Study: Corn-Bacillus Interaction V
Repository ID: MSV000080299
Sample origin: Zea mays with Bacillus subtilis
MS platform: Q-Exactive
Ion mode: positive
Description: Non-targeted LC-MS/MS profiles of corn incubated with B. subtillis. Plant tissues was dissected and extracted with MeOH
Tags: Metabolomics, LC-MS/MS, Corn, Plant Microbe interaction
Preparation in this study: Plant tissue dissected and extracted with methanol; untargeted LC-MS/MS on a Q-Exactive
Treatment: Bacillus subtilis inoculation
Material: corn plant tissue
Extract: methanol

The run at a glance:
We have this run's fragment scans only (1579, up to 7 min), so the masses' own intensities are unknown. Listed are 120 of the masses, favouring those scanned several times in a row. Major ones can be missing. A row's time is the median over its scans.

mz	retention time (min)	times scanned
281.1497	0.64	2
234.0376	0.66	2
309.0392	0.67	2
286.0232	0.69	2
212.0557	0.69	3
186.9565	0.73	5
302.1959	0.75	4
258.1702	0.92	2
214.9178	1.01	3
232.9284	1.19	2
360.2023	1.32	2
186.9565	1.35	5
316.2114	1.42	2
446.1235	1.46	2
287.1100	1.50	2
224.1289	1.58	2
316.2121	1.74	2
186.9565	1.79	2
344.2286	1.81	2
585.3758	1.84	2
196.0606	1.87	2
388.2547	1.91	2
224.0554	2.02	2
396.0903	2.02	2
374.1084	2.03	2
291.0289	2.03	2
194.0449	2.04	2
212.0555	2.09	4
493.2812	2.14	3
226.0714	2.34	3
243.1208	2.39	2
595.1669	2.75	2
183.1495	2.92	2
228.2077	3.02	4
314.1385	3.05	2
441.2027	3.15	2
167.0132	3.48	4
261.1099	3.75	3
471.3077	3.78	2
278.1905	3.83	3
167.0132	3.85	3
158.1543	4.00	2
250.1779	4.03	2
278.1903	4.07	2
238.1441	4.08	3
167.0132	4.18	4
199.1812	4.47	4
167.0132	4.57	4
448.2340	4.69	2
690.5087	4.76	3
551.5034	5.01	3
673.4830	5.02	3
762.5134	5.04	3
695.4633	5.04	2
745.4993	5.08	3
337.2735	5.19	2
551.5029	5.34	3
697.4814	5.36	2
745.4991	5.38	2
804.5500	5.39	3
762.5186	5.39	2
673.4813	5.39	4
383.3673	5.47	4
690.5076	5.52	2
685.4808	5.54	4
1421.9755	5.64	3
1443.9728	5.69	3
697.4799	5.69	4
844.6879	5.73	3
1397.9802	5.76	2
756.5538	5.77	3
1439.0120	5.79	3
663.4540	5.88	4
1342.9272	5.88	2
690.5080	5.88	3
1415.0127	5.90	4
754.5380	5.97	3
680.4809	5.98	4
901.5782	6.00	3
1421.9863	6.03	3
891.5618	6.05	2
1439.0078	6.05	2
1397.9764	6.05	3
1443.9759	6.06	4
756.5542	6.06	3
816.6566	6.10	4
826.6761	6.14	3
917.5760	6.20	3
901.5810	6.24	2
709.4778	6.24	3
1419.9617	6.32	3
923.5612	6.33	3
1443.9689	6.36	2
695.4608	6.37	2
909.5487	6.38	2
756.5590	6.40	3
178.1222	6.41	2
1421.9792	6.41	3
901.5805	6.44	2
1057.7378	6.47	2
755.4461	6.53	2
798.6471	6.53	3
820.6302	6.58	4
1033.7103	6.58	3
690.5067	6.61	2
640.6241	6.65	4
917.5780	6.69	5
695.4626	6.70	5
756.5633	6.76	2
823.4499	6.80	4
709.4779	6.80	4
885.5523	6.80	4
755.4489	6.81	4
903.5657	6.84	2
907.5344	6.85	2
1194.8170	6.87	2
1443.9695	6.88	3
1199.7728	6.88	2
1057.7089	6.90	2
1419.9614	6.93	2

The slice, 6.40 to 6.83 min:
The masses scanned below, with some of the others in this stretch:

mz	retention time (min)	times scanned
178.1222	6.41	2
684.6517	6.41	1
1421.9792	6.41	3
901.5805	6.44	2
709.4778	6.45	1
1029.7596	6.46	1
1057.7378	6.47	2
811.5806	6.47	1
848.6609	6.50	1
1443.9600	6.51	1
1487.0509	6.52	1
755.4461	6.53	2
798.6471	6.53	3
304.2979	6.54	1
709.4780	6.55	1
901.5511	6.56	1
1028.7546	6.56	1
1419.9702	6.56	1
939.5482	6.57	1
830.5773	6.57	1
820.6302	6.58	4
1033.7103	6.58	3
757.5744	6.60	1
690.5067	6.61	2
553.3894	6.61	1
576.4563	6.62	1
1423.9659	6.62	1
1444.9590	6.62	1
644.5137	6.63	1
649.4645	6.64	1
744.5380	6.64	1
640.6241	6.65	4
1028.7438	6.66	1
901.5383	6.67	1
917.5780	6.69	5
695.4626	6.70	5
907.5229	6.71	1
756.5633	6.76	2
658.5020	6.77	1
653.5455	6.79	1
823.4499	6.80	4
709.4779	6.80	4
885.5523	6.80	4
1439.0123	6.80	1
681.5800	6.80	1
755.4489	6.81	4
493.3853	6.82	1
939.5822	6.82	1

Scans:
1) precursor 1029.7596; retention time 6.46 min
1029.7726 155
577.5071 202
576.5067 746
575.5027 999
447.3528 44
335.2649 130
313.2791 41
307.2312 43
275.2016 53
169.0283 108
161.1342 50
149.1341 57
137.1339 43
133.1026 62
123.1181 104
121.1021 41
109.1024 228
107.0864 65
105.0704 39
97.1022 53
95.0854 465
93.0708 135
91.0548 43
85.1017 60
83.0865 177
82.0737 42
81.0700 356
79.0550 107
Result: Ion formula probably C59H106NaO12+. This ion alone may not settle the call.
Peak assignments:
- 275.2016: C18H27O2+
- 121.1021: C9H13+
- 107.0864: C8H11+
- 97.1022: C7H13+
- 95.0854: C7H11+
- 93.0708: C7H9+
- 91.0548: C7H7+
- 85.1017: C6H13+
- 83.0865: C6H11+
- 81.0700: C6H9+
- 79.0550: C6H7+

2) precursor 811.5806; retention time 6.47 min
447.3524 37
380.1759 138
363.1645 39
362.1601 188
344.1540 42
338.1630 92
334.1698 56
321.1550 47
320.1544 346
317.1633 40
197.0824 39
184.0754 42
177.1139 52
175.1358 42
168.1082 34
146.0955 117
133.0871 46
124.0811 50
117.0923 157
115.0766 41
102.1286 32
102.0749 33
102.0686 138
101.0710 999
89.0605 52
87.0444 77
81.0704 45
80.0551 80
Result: By mass alone: 101.0710 C4H9N2O+, 89.0605 C4H9O2+, 87.0444 C4H7O2+.

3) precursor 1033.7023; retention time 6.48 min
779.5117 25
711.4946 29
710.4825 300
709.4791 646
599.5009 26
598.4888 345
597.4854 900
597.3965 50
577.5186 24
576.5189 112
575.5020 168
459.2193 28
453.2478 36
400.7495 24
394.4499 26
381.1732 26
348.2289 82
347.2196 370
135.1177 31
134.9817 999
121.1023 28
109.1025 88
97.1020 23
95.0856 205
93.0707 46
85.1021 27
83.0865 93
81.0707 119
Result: By mass alone: 95.0856 C7H11+, 81.0707 C6H9+.

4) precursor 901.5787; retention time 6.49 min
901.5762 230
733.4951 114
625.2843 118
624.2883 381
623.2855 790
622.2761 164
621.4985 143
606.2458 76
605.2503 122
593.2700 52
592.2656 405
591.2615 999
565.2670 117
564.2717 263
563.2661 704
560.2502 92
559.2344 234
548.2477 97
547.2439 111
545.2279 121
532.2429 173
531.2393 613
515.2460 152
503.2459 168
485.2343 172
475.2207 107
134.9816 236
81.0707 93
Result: C56H77N4O6+; most likely C56H76N4O6 as [M+H]+. No structure assigned.
Ranked candidates for C56H76N4O6 [M+H]+:
- C=CC1=C(C)C2=NC1=CC1=NC(=CC3=C(C)C4=C(O)C(OC)(C(=O)OC)C(=C5NC(=C2)C(C)C5CCC(=O)OCC=C(C)CCCC(C)CCCC(C)CCCC(C)C)C4=N3)C(CC)=C1C, p=19%
- not listed, p=81%
Peak assignments:
- 901.5762: C56H77N4O6+ precursor
- 623.2855: C36H39N4O6+
- 622.2761: C36H38N4O6+•
- 605.2503: C36H35N3O6+•
- 591.2615: C35H35N4O5+
- 563.2661: C34H35N4O4+
- 559.2344: C34H31N4O4+
- 531.2393: C33H31N4O3+
- 515.2460: C33H31N4O2+
- 475.2207: C28H31N2O5+
- 81.0707: C6H9+

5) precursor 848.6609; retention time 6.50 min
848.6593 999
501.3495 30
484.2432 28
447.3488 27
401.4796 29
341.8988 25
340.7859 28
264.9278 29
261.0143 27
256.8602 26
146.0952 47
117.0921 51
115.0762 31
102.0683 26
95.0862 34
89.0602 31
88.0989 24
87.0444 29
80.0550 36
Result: Ion formula C48H91NNaO9+; adduct and structure open. This ion alone may not settle the call.

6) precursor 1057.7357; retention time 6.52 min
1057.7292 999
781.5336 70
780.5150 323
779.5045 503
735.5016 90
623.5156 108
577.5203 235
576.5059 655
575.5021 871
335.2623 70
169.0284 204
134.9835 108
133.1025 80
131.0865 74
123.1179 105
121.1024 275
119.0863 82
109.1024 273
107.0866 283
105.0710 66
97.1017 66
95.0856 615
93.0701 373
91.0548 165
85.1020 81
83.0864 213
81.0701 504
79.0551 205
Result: By mass alone: 119.0863 C9H11+, 97.1017 C7H13+, 95.0856 C7H11+, 93.0701 C7H9+, 91.0548 C7H7+, 85.1020 C6H13+, 81.0701 C6H9+, 79.0551 C6H7+. Often a marker: 91.0548 (benzyl or tropylium); isomers are possible.

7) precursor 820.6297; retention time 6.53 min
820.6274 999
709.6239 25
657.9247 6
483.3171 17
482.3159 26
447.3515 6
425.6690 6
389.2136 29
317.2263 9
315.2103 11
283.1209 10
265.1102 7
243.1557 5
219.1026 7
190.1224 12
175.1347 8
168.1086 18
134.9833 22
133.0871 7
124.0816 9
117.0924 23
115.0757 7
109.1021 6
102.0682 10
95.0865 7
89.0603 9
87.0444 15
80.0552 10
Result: Probably HexCer 40:2;O3, C46H87NO9, as [M+Na]+. This ion alone may not settle the call.
Peak assignments:
- 820.6274: C46H87NNaO9+ precursor
- 447.3515: C31H45NO+•
- 389.2136: C17H34NaO8+
- 317.2263: C24H29+
- 315.2103: C24H27+
- 283.1209: C17H17NO3+•
- 265.1102: C17H15NO2+•
- 243.1557: C11H24NaO4+
- 219.1026: C13H15O3+
- 190.1224: C12H16NO+
- 175.1347: C12H17N+•
- 115.0757: C6H11O2+
- 109.1021: C8H13+
- 95.0865: C7H11+
- 87.0444: C4H7O2+

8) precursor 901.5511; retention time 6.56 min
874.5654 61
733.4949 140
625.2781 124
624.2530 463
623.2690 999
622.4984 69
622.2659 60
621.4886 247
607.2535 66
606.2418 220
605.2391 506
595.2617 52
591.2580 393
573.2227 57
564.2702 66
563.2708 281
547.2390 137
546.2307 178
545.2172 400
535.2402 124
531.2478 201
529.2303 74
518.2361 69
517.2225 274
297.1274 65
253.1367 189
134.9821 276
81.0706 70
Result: Ion formula probably C55H73N4O7+. This scan alone may not settle the call.

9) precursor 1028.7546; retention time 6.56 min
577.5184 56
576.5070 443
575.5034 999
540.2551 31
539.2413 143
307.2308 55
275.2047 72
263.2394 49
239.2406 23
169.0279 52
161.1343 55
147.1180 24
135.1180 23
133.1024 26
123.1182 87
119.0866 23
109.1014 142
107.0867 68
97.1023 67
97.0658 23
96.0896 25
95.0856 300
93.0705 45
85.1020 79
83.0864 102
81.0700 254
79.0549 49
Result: By mass alone: 109.1014 C8H13+, 95.0856 C7H11+, 85.1020 C6H13+, 81.0700 C6H9+.

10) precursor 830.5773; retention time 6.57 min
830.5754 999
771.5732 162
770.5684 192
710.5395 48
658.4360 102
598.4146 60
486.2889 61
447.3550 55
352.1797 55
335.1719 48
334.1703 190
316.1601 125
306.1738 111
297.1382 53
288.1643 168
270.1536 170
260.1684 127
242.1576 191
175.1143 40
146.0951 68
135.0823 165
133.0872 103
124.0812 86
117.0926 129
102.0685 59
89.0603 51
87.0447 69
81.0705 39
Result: By mass alone: 89.0603 C4H9O2+, 87.0447 C4H7O2+, 81.0705 C6H9+. Often a marker: 89.0603 (polyethylene glycol unit); isomers are possible.

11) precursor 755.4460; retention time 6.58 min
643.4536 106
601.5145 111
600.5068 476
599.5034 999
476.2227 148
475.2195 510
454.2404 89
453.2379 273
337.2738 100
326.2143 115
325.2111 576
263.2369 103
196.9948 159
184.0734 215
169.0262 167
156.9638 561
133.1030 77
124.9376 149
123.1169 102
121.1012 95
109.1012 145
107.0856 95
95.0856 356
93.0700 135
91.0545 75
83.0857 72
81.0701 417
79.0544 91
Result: By mass alone: 123.1169 C9H15+, 121.1012 C9H13+, 109.1012 C8H13+, 107.0856 C8H11+, 95.0856 C7H11+, 93.0700 C7H9+, 91.0545 C7H7+, 83.0857 C6H11+, 81.0701 C6H9+, 79.0544 C6H7+.

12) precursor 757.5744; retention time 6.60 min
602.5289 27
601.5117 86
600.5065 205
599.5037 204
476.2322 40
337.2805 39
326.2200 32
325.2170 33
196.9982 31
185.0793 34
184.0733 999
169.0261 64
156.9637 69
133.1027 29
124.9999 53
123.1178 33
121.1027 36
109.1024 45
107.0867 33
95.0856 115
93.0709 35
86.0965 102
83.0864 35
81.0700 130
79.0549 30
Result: By mass alone: 95.0856 C7H11+, 86.0965 C5H12N+, 81.0700 C6H9+.

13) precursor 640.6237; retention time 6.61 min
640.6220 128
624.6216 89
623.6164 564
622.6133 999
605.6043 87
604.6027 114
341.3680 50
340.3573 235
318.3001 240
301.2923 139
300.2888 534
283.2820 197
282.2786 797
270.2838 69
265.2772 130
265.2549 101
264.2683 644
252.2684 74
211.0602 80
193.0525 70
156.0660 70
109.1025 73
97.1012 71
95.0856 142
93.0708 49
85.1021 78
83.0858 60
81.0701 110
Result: Probably Cer 40:0;O3, C40H81NO4, as [M+H]+.
Peak assignments:
- 640.6220: C40H82NO4+ precursor
- 622.6133: C40H80NO3+
- 604.6027: C40H78NO2+
- 340.3573: C22H46NO+
- 318.3001: C18H40NO3+
- 300.2888: C18H38NO2+
- 282.2786: C18H36NO+
- 264.2683: C18H34N+
- 252.2684: C17H34N+
- 97.1012: C7H13+
- 95.0856: C7H11+
- 93.0708: C7H9+
- 85.1021: C6H13+
- 83.0858: C6H11+
- 81.0701: C6H9+

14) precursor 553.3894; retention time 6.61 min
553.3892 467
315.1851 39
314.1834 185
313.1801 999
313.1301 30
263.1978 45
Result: C30H58NaO5S+; most likely C30H58O5S as [M+Na]+. No structure assigned.
Ranked candidates for C30H58O5S [M+Na]+:
- Didodecyl 3,3'-sulphinylbispropionate, CCCCCCCCCCCCOC(=O)CC[S+]([O-])CCC(=O)OCCCCCCCCCCCC, p=37%
- not listed, p=63%
Peak assignments:
- 553.3892: C30H58NaO5S+ precursor
- 313.1801: C15H30NaO3S+
- 263.1978: C15H28NaO2+

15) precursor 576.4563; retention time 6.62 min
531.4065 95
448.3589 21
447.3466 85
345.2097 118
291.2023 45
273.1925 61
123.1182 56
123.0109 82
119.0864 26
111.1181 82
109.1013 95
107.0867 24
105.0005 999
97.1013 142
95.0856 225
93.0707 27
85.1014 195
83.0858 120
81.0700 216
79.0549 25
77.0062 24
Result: By mass alone: 109.1013 C8H13+, 97.1013 C7H13+, 95.0856 C7H11+, 85.1014 C6H13+, 83.0858 C6H11+, 81.0700 C6H9+.

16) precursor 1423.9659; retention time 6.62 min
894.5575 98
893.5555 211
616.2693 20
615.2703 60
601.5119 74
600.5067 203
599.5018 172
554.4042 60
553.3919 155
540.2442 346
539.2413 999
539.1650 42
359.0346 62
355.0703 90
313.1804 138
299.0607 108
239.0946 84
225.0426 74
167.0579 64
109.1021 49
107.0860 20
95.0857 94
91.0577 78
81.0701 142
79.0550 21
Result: By mass alone: 95.0857 C7H11+, 81.0701 C6H9+.

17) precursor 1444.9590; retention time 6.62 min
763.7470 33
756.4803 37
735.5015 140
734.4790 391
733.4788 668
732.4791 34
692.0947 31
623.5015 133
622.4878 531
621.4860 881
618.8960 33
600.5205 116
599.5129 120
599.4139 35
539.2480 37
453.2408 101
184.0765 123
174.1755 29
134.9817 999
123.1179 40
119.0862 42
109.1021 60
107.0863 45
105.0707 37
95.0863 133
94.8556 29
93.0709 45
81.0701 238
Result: By mass alone: 109.1021 C8H13+, 95.0863 C7H11+, 81.0701 C6H9+.

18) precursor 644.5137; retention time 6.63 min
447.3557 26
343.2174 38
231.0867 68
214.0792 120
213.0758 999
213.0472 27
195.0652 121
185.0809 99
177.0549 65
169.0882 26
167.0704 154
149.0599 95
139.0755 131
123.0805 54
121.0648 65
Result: C36H70NO8+; most likely C36H66O8 as [M+NH4]+. No structure assigned.
Peak assignments:
- 231.0867: C10H15O6+
- 213.0758: C10H13O5+
- 195.0652: C10H11O4+
- 185.0809: C9H13O4+
- 177.0549: C10H9O3+
- 167.0704: C9H11O3+
- 149.0599: C9H9O2+
- 139.0755: C8H11O2+
- 123.0805: C8H11O+
- 121.0648: C8H9O+

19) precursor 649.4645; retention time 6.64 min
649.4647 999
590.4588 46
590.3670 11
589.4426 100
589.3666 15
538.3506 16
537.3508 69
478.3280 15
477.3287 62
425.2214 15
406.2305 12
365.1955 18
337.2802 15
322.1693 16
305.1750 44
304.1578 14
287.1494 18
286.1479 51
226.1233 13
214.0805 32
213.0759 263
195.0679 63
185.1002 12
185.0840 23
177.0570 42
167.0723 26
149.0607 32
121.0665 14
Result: C36H66NaO8+; most likely C36H66O8 as [M+Na]+. No structure assigned. This scan alone may not settle the call.
Peak assignments:
- 649.4647: C36H66NaO8+ precursor
- 589.4426: C34H62NaO6+
- 365.1955: C18H30NaO6+
- 305.1750: C18H25O4+
- 213.0759: C10H13O5+
- 149.0607: C9H9O2+

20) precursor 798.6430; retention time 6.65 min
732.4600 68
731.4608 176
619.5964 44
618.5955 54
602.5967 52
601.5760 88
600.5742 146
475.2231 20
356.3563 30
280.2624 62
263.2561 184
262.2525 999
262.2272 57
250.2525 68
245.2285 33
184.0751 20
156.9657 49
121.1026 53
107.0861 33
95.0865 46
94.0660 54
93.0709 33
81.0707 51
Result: Elutes with scan 7, and together they fit one molecule, C46H87NO9, as [M+Na]+ there and [M+H]+ here. Tentatively the lipid HexCer 40:2;O3 (C46H87NO9, [M+H]+). This scan alone may not settle the call.
Peak assignments:
- 618.5955: C44H76N+
- 601.5760: C37H77O5+
- 600.5742: C40H74NO2+
- 280.2624: C18H34NO+
- 262.2525: C18H32N+
- 250.2525: C17H32N+
- 95.0865: C7H11+
- 94.0660: C6H8N+
- 81.0707: C6H9+

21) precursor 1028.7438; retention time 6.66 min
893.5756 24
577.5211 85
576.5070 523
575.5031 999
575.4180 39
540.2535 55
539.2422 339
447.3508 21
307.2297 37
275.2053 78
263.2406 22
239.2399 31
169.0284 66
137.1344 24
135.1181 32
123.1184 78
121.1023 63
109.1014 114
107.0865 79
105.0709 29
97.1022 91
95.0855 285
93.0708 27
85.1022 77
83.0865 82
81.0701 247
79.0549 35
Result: By mass alone: 109.1014 C8H13+, 95.0855 C7H11+, 81.0701 C6H9+.

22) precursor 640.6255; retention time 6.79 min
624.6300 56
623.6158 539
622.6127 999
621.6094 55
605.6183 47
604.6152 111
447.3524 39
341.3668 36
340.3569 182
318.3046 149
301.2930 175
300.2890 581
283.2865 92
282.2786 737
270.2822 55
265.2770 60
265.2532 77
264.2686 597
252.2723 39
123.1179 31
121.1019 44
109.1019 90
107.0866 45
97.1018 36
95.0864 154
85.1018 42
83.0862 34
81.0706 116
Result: Probably Cer 40:0;O3, C40H81NO4, as [M+H]+.
Peak assignments:
- 622.6127: C40H80NO3+
- 340.3569: C22H46NO+
- 300.2890: C18H38NO2+
- 282.2786: C18H36NO+
- 265.2532: C18H33O+
- 264.2686: C18H34N+
- 121.1019: C9H13+
- 109.1019: C8H13+
- 107.0866: C8H11+
- 95.0864: C7H11+
- 85.1018: C6H13+
- 81.0706: C6H9+

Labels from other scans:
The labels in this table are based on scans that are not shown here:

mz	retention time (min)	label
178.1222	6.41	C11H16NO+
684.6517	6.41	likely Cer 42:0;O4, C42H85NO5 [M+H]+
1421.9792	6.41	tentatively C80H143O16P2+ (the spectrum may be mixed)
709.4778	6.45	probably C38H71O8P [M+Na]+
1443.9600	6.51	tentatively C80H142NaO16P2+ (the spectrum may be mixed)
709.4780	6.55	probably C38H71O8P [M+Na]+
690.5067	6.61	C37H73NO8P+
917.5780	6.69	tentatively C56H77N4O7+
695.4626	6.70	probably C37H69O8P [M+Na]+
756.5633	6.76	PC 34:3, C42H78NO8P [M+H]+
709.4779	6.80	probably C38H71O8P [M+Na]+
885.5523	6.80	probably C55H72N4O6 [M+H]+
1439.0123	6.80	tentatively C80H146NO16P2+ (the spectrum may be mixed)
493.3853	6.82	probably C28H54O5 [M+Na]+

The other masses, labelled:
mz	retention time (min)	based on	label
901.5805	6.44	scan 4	probably C56H76N4O6 [M+H]+
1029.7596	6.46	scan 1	tentatively C59H106NaO12+
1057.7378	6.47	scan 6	unassigned
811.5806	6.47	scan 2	unassigned
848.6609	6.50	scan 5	probably C48H91NNaO9+
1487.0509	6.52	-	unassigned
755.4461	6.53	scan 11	unassigned
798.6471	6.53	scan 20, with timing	probably [M+H]+ of the molecule that gives 820.6302 (likely HexCer 40:2;O3)
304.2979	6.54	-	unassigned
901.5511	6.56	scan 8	tentatively C55H73N4O7+
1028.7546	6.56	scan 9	unassigned
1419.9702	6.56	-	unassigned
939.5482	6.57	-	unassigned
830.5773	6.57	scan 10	unassigned
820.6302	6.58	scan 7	likely HexCer 40:2;O3, C46H87NO9 [M+Na]+
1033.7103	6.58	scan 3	unassigned
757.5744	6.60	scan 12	unassigned
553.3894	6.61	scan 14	probably C30H58O5S [M+Na]+
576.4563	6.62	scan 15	unassigned
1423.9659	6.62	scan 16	unassigned
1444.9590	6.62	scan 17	unassigned
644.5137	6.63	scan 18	probably C36H66O8 [M+NH4]+
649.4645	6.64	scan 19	probably C36H66O8 [M+Na]+
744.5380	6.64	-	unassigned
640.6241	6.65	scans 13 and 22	likely Cer 40:0;O3, C40H81NO4 [M+H]+
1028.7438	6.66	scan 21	unassigned
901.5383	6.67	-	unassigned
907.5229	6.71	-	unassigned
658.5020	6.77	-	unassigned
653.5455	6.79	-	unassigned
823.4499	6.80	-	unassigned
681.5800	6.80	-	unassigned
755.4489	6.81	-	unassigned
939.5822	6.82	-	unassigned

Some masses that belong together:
- At 6.58 min, 2 masses probably come from one molecule, likely HexCer 40:2;O3 (C46H87NO9): 820.6302 [M+Na]+ and 798.6471 [M+H]+.